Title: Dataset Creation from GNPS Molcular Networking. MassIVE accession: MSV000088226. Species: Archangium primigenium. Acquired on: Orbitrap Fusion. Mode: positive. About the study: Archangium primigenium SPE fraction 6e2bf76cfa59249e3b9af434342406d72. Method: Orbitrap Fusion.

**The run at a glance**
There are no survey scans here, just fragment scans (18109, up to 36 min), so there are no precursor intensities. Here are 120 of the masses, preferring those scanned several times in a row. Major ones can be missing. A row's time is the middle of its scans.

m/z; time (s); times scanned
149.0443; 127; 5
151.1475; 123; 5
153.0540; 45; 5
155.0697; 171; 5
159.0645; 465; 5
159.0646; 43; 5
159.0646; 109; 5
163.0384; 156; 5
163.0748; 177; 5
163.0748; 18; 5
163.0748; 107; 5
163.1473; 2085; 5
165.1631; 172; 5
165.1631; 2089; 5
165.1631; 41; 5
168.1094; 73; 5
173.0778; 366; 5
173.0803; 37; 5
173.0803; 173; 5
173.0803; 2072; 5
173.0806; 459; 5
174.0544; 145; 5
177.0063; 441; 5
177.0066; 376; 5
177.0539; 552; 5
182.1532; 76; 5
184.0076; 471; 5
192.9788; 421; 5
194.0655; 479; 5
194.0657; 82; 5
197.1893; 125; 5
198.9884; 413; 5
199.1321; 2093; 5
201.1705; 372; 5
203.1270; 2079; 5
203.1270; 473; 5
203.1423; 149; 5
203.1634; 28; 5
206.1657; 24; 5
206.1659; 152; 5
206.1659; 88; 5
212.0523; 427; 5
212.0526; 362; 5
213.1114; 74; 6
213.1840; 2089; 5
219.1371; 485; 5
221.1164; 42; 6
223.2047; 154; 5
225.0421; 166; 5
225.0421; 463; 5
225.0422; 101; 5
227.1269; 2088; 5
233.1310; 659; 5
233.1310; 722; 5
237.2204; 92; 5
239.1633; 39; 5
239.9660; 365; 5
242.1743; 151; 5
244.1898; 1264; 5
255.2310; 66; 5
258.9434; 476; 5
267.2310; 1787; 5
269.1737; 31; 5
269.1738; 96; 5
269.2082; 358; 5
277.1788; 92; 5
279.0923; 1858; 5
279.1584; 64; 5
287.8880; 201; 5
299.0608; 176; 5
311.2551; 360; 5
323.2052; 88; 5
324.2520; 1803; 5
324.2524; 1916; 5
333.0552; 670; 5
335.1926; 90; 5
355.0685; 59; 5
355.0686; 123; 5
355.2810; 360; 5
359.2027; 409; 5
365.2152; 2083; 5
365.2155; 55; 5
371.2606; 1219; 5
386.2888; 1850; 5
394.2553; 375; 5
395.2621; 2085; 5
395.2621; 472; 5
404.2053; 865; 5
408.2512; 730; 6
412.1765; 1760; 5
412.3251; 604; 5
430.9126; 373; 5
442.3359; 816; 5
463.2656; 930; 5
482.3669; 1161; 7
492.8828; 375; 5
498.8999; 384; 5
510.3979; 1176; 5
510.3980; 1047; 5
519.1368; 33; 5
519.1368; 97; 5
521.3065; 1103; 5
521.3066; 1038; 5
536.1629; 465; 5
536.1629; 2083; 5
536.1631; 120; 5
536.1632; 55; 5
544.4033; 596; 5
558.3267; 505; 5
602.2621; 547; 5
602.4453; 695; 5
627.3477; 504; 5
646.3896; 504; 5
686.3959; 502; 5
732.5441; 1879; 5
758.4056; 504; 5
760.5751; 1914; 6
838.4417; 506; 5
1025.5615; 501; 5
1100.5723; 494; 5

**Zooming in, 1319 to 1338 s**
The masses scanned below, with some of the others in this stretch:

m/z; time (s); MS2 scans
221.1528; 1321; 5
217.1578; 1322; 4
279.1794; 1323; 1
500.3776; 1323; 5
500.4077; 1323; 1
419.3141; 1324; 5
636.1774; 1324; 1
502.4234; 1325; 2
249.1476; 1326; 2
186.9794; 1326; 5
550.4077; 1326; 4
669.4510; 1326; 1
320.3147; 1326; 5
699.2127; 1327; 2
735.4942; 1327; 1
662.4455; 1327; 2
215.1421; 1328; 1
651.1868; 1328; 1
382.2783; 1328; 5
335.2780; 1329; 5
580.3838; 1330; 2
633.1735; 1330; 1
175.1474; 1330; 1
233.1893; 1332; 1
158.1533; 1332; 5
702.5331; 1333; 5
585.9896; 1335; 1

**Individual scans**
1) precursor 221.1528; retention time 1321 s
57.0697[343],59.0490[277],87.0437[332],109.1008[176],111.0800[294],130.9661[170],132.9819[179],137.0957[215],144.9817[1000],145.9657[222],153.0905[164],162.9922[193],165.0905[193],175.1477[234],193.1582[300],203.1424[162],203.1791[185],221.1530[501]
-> Ion C14H21O2+, likely [M+H]+ of C14H20O2; structure open. Confidence 0.90.
Fragment ions:
57.0697: C4H9+
59.0490: C3H7O+
87.0437: C4H7O2+
109.1008: C8H13+
111.0800: C7H11O+
137.0957: C9H13O+ (loss of C5H8O)
153.0905: C9H13O2+ (loss of C5H8)
165.0905: C10H13O2+ (loss of C4H8)
175.1477: C13H19+ (loss of CH2O2)
193.1582: C13H21O+ (loss of CO)
203.1424: C14H19O+ (loss of H2O)
221.1530: precursor

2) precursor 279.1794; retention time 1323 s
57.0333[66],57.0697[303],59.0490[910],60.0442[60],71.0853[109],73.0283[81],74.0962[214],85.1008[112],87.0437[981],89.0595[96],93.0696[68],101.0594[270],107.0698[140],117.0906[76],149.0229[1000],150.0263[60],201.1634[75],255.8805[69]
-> Ion formula C13H27O6+; adduct and structure open. Confidence 0.91.
Fragment ions:
57.0333: C3H5O+
57.0697: C4H9+
59.0490: C3H7O+
71.0853: C5H11+
73.0283: C3H5O2+
85.1008: C6H13+
87.0437: C4H7O2+
89.0595: C4H9O2+
93.0696: C7H9+
101.0594: C5H9O2+
107.0698: C4H11O3+
117.0906: C6H13O2+

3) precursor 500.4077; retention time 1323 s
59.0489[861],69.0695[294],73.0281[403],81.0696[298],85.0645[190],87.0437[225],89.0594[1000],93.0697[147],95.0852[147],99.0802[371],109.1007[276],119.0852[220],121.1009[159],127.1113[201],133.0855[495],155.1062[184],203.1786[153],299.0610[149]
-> Ion C32H54NO3+, likely [M+NH4]+ of C32H50O3; structure open. Confidence 0.85.
Fragment ions:
59.0489: C3H7O+
69.0695: C5H9+
73.0281: C3H5O2+
81.0696: C6H9+
85.0645: C5H9O+
87.0437: C4H7O2+
93.0697: C7H9+
95.0852: C7H11+
99.0802: C6H11O+
109.1007: C8H13+
119.0852: C9H11+
121.1009: C9H13+
127.1113: C8H15O+
155.1062: C9H15O2+
203.1786: C15H23+

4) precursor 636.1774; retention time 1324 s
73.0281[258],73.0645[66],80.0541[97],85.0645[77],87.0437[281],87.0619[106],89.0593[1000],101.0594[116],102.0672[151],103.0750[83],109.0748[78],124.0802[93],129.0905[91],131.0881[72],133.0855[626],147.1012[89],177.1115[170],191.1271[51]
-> Formula candidates: C29H31N3NaO12+, score 0.15; C35H30N3O7S+, score 0.14. Fragments with one fitting formula: 147.1012 C7H15O3+, 129.0905 C7H13O2+, 103.0750 C5H11O2+, 101.0594 C5H9O2+, 89.0593 C4H9O2+, 87.0437 C4H7O2+, 85.0645 C5H9O+, 73.0645 C4H9O+, 73.0281 C3H5O2+. Possible markers: 89.0593 (polyethylene glycol unit).

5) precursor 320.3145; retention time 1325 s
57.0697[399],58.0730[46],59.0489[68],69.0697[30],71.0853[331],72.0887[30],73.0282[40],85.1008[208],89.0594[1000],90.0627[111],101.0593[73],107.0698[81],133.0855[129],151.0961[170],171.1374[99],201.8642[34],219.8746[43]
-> Best ion formula, uncertain: C18H42NO3+. Confidence 0.70.
Possible structures for C18H38O3 [M+NH4]+ (probability):
2-(2-tetradecoxyethoxy)ethanol, CCCCCCCCCCCCCCOCCOCCO 0.23
other 0.77
Fragment ions:
57.0697: C4H9+
59.0489: C3H7O+
71.0853: C5H11+
73.0282: C3H5O2+
85.1008: C6H13+
101.0593: C5H9O2+
107.0698: C4H11O3+
171.1374: C10H19O2+

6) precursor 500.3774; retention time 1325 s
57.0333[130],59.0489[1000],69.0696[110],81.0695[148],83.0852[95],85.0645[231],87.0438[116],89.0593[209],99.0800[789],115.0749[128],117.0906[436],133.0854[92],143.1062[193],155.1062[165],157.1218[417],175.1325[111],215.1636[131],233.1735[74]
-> [M+NH4]+ of C24H50O9; a weak lead is PPG (8), CC(O)COC(C)COC(C)COC(C)COC(C)COC(C)COC(C)COC(C)CO or something close to it. Confidence 0.55. Likely class: Organooxygen compounds.
Fragment ions:
57.0333: C3H5O+
59.0489: C3H7O+
69.0696: C5H9+
81.0695: C6H9+
83.0852: C6H11+
85.0645: C5H9O+
87.0438: C4H7O2+
89.0593: C4H9O2+
99.0800: C6H11O+
115.0749: C6H11O2+
117.0906: C6H13O2+
143.1062: C8H15O2+
155.1062: C9H15O2+
157.1218: C9H17O2+
175.1325: C9H19O3+
215.1636: C12H23O3+
233.1735: C12H25O4+

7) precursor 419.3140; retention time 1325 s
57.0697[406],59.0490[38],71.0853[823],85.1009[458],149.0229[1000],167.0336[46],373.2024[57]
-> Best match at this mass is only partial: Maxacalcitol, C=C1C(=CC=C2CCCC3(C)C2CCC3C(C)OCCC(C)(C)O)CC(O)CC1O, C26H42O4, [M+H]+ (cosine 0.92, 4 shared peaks). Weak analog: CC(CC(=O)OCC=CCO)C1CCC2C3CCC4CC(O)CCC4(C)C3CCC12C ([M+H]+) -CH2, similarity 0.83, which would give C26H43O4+. Formula candidates: C26H43O4+, score 0.74. If C26H43O4+: assigned product ions: 167.0336 C8H7O4+, 149.0229 C8H5O3+, 85.1009 C6H13+, 71.0853 C5H11+, 57.0697 C4H9+.

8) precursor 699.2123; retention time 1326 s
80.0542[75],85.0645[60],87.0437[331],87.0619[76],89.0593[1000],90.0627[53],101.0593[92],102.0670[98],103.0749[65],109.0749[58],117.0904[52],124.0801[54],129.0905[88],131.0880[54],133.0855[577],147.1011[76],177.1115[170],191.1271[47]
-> Formula candidates: C31H39O18+, score 0.30. Fragments with one fitting formula: 147.1011 C7H15O3+, 129.0905 C7H13O2+, 117.0904 C6H13O2+, 103.0749 C5H11O2+, 101.0593 C5H9O2+, 89.0593 C4H9O2+, 87.0437 C4H7O2+, 85.0645 C5H9O+. Possible markers: 89.0593 (polyethylene glycol unit).

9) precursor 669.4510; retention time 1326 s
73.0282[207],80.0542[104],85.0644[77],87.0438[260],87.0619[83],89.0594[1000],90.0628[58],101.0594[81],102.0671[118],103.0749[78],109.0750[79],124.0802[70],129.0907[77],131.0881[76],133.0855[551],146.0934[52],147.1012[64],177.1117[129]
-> Formula candidates: C35H66NaO10+, score 0.09. Fragments with one fitting formula: 147.1012 C7H15O3+, 129.0907 C7H13O2+, 103.0749 C5H11O2+, 101.0594 C5H9O2+, 89.0594 C4H9O2+, 87.0438 C4H7O2+, 85.0644 C5H9O+, 73.0282 C3H5O2+. Possible markers: 89.0594 (polyethylene glycol unit).

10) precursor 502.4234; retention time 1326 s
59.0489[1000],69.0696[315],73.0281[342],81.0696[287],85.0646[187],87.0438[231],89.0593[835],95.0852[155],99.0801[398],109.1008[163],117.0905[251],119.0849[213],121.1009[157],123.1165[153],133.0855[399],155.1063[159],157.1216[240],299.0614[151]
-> Ion C32H56NO3+, likely [M+NH4]+ of C32H52O3; structure open. This scan alone may not settle the call. Confidence 0.85.
Fragment ions:
59.0489: C3H7O+
69.0696: C5H9+
73.0281: C3H5O2+
81.0696: C6H9+
85.0646: C5H9O+
87.0438: C4H7O2+
95.0852: C7H11+
99.0801: C6H11O+
109.1008: C8H13+
117.0905: C6H13O2+
119.0849: C9H11+
121.1009: C9H13+
123.1165: C9H15+
155.1063: C9H15O2+
157.1216: C9H17O2+

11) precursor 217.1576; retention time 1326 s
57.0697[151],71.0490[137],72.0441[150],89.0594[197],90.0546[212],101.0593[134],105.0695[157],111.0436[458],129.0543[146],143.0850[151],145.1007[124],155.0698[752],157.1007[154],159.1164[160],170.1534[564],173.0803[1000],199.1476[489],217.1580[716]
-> Best ion formula, uncertain: C15H21O+. Some main peaks are unassigned, so the spectrum may be mixed.

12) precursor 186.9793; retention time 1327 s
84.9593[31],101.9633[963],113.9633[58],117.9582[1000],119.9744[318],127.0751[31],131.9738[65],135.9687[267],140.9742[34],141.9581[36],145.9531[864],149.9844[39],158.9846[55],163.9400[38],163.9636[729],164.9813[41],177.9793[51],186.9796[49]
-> Reads as inorganic or metal-containing ion. Confidence 0.80.

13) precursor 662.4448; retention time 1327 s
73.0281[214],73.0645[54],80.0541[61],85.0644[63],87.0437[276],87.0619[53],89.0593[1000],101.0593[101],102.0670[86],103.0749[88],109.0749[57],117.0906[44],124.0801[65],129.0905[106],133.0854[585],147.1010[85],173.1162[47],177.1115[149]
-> Best ion formula, uncertain: C34H64NO11+. This spectrum alone may not be enough to confirm it. Confidence 0.73.
Possible structures for C34H60O11 [M+NH4]+ (probability):
CCCCCCCCCc1ccc(OCCOCCOCCOCCOCCOCCOCCOCCOCCC(=O)O)cc1 0.35
CCCCCCCCCc1ccc(OCCOCCOCCOCCOCCOCCOCCOCCOCC(=O)OC)cc1 0.03
other 0.62
Fragment ions:
73.0281: C3H5O2+
73.0645: C4H9O+
85.0644: C5H9O+
87.0437: C4H7O2+
89.0593: C4H9O2+
101.0593: C5H9O2+
103.0749: C5H11O2+
117.0906: C6H13O2+
129.0905: C7H13O2+
147.1010: C7H15O3+
173.1162: C9H17O3+
177.1115: C8H17O4+

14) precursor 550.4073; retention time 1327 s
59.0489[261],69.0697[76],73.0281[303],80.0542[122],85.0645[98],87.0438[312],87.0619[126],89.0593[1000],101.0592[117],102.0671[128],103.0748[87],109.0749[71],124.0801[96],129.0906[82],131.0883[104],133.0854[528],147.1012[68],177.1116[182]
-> Fragments with one fitting formula: 147.1012 C7H15O3+, 129.0906 C7H13O2+, 103.0748 C5H11O2+, 101.0592 C5H9O2+, 89.0593 C4H9O2+, 87.0438 C4H7O2+, 85.0645 C5H9O+, 73.0281 C3H5O2+, 69.0697 C5H9+, 59.0489 C3H7O+. Possible markers: 89.0593 (polyethylene glycol unit).

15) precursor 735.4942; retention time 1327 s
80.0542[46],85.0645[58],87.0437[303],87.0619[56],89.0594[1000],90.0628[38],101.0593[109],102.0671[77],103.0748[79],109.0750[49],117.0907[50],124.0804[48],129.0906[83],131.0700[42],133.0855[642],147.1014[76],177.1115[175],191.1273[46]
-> Fragments with one fitting formula: 147.1014 C7H15O3+, 129.0906 C7H13O2+, 117.0907 C6H13O2+, 103.0748 C5H11O2+, 101.0593 C5H9O2+, 89.0594 C4H9O2+, 87.0437 C4H7O2+, 85.0645 C5H9O+. Possible markers: 89.0594 (polyethylene glycol unit).

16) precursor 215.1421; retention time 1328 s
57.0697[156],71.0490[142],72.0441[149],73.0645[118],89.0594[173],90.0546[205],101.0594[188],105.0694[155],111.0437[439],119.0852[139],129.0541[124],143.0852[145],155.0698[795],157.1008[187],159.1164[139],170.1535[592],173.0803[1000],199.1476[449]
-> Fragments with one fitting formula: 159.1164 C12H15+, 157.1008 C12H13+, 143.0852 C11H11+, 119.0852 C9H11+, 105.0694 C8H9+, 73.0645 C4H9O+, 71.0490 C4H7O+, 57.0697 C4H9+.

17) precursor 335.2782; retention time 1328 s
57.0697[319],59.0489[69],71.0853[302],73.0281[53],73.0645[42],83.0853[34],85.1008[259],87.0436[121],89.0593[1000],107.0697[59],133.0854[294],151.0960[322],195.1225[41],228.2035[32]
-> [M+H]+ of C18H38O5; a weak lead is 2-[2-[2-(2-decoxyethoxy)ethoxy]ethoxy]ethanol, CCCCCCCCCCOCCOCCOCCOCCO or something close to it. Confidence 0.68. Likely class: Organooxygen compounds.
Fragment ions:
57.0697: C4H9+
59.0489: C3H7O+
71.0853: C5H11+
73.0281: C3H5O2+
73.0645: C4H9O+
85.1008: C6H13+
87.0436: C4H7O2+
107.0697: C4H11O3+
151.0960: C6H15O4+
195.1225: C8H19O5+

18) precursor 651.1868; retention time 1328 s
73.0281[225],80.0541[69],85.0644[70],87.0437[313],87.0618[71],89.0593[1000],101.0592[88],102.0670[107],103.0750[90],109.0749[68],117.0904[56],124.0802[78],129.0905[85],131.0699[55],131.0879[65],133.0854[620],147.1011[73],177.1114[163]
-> Formula candidates: C28H36NaO16+, score 0.61. If right, neutral C28H36O16, [M+Na]+. If C28H36NaO16+: assigned ions: 177.1114 C8H17O4+, 147.1011 C7H15O3+, 131.0699 C6H11O3+, 129.0905 C7H13O2+, 117.0904 C6H13O2+, 103.0750 C5H11O2+, 101.0592 C5H9O2+, 89.0593 C4H9O2+, 87.0437 C4H7O2+, 85.0644 C5H9O+, 73.0281 C3H5O2+.

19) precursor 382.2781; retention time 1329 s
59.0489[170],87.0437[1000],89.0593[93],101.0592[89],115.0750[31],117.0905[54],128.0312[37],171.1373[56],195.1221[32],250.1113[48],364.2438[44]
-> Ion C18H40NO7+, likely [M+NH4]+ of C18H36O7; structure open. Confidence 0.87.
Fragment ions:
59.0489: C3H7O+
87.0437: C4H7O2+
89.0593: C4H9O2+
101.0592: C5H9O2+
117.0905: C6H13O2+
171.1373: C10H19O2+

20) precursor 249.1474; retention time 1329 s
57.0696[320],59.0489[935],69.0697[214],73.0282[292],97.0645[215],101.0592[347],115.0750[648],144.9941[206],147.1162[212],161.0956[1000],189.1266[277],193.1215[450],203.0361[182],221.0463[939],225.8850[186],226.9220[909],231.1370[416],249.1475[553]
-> Ion C15H21O3+, likely [M+H]+ of C15H20O3; structure open. Confidence 0.90.
Fragment ions:
57.0696: C4H9+
59.0489: C3H7O+
69.0697: C5H9+
73.0282: C3H5O2+
97.0645: C6H9O+
101.0592: C5H9O2+
115.0750: C6H11O2+
147.1162: C11H15+
161.0956: C11H13O+ (loss of C4H8O2)
189.1266: C13H17O+ (loss of C2H4O2)
193.1215: C12H17O2+ (loss of C3H4O)
231.1370: C15H19O2+ (loss of H2O)
249.1475: precursor

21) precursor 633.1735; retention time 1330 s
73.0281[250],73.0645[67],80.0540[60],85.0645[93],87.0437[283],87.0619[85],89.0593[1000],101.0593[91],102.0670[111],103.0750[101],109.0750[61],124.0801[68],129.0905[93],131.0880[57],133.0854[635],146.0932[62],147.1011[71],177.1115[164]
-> Formula candidates: C37H29O10+, score 0.62. If right, neutral C37H28O10, [M+H]+. If C37H29O10+: assigned ions: 129.0905 C7H13O2+, 103.0750 C5H11O2+, 101.0593 C5H9O2+, 87.0437 C4H7O2+, 85.0645 C5H9O+, 73.0645 C4H9O+, 73.0281 C3H5O2+.

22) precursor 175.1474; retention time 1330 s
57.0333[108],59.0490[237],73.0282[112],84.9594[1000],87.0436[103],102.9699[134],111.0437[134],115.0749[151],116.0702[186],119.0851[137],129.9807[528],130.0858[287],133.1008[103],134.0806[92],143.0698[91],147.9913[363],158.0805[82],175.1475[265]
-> Best ion formula, uncertain: C13H19+. This spectrum alone may not be enough to confirm it. Some main peaks are unassigned, so the spectrum may be mixed.

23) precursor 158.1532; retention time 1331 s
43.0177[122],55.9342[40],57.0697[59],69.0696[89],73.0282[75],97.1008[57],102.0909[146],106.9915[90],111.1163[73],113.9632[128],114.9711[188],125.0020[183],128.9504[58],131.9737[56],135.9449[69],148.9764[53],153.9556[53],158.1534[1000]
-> Ion C9H20NO+, likely [M+H]+ of C9H19NO; structure open.

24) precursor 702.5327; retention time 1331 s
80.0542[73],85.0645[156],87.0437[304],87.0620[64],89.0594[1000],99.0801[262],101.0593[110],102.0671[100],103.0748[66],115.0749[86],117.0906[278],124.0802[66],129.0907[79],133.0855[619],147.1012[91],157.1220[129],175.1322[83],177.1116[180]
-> Ion C35H76NO12+, likely [M+NH4]+ of C35H72O12; structure open. Confidence 0.78.
Fragment ions:
85.0645: C5H9O+
87.0437: C4H7O2+
89.0594: C4H9O2+
99.0801: C6H11O+
101.0593: C5H9O2+
103.0748: C5H11O2+
115.0749: C6H11O2+
117.0906: C6H13O2+
129.0907: C7H13O2+
147.1012: C7H15O3+
157.1220: C9H17O2+
175.1322: C9H19O3+
177.1116: C8H17O4+

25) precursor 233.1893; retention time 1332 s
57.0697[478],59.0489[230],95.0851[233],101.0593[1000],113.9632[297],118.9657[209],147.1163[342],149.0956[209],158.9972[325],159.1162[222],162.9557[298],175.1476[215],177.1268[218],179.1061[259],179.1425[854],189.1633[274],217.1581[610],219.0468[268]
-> Best ion formula, uncertain: C16H25O+. Confidence 0.88.
Fragment ions:
57.0697: C4H9+
59.0489: C3H7O+
95.0851: C7H11+
147.1163: C11H15+ (loss of C5H10O)
149.0956: C10H13O+ (loss of C6H12)
159.1162: C12H15+ (loss of C4H10O)
175.1476: C13H19+ (loss of C3H6O)
177.1268: C12H17O+ (loss of C4H8)
179.1425: C12H19O+ (loss of C4H6)
189.1633: C14H21+ (loss of C2H4O)
217.1581: C15H21O+ (loss of CH4)

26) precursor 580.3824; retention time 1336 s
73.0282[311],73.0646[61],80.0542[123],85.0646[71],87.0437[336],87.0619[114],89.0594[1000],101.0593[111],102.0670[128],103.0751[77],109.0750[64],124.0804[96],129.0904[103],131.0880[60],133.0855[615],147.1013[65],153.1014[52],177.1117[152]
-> Formula candidates: C32H54NO8+, score 0.66. If C32H54NO8+: assigned ions: 147.1013 C7H15O3+, 129.0904 C7H13O2+, 103.0751 C5H11O2+, 101.0593 C5H9O2+, 87.0437 C4H7O2+, 85.0646 C5H9O+, 73.0646 C4H9O+, 73.0282 C3H5O2+.

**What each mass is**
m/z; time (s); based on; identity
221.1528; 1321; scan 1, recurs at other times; probably C14H20O2 [M+H]+ (perhaps background, or a peak's tail)
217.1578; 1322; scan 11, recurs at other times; tentatively C15H21O+ (the spectrum may be mixed) (perhaps background, or a peak's tail)
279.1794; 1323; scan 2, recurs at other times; C13H27O6+ (perhaps background, or a peak's tail)
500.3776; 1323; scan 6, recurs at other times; tentatively PPG (8) or an isomer, C24H50O9 [M+NH4]+, usually a lab contaminant (perhaps background, or a peak's tail)
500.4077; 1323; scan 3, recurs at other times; probably C32H50O3 [M+NH4]+ (perhaps background, or a peak's tail)
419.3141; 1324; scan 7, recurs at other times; unlabelled (perhaps background, or a peak's tail)
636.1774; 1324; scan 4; unlabelled
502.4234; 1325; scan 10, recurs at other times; probably C32H52O3 [M+NH4]+ (perhaps background, or a peak's tail)
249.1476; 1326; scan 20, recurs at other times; probably C15H20O3 [M+H]+ (perhaps background, or a peak's tail)
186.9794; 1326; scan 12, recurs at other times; probably an inorganic or metal-containing ion (perhaps background, or a peak's tail)
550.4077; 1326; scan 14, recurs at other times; unlabelled (perhaps background, or a peak's tail)
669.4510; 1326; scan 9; unlabelled
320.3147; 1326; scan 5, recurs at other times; tentatively C18H42NO3+ (perhaps background, or a peak's tail)
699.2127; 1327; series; likely a PEG-type polymer or detergent, in a series with steps of C2H4O
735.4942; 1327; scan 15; unlabelled
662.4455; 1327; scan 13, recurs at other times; tentatively C34H64NO11+ (perhaps background, or a peak's tail)
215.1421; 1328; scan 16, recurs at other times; unlabelled (perhaps background, or a peak's tail)
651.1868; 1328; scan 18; unlabelled
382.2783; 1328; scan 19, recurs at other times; probably C18H36O7 [M+NH4]+ (perhaps background, or a peak's tail)
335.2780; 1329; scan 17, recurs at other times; tentatively 2-[2-[2-(2-decoxyethoxy)ethoxy]ethoxy]ethanol or an isomer, C18H38O5 [M+H]+, usually a lab contaminant (perhaps background, or a peak's tail)
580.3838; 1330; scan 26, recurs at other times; unlabelled (perhaps background, or a peak's tail)
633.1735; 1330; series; likely a PEG-type polymer or detergent, in a series with steps of C2H4O
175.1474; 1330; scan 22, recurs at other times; tentatively C13H19+ (the spectrum may be mixed) (perhaps background, or a peak's tail)
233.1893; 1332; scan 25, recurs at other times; tentatively C16H25O+ (perhaps background, or a peak's tail)
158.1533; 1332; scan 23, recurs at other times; probably C9H19NO [M+H]+ (perhaps background, or a peak's tail)
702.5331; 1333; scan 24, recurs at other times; probably C35H72O12 [M+NH4]+ (perhaps background, or a peak's tail)
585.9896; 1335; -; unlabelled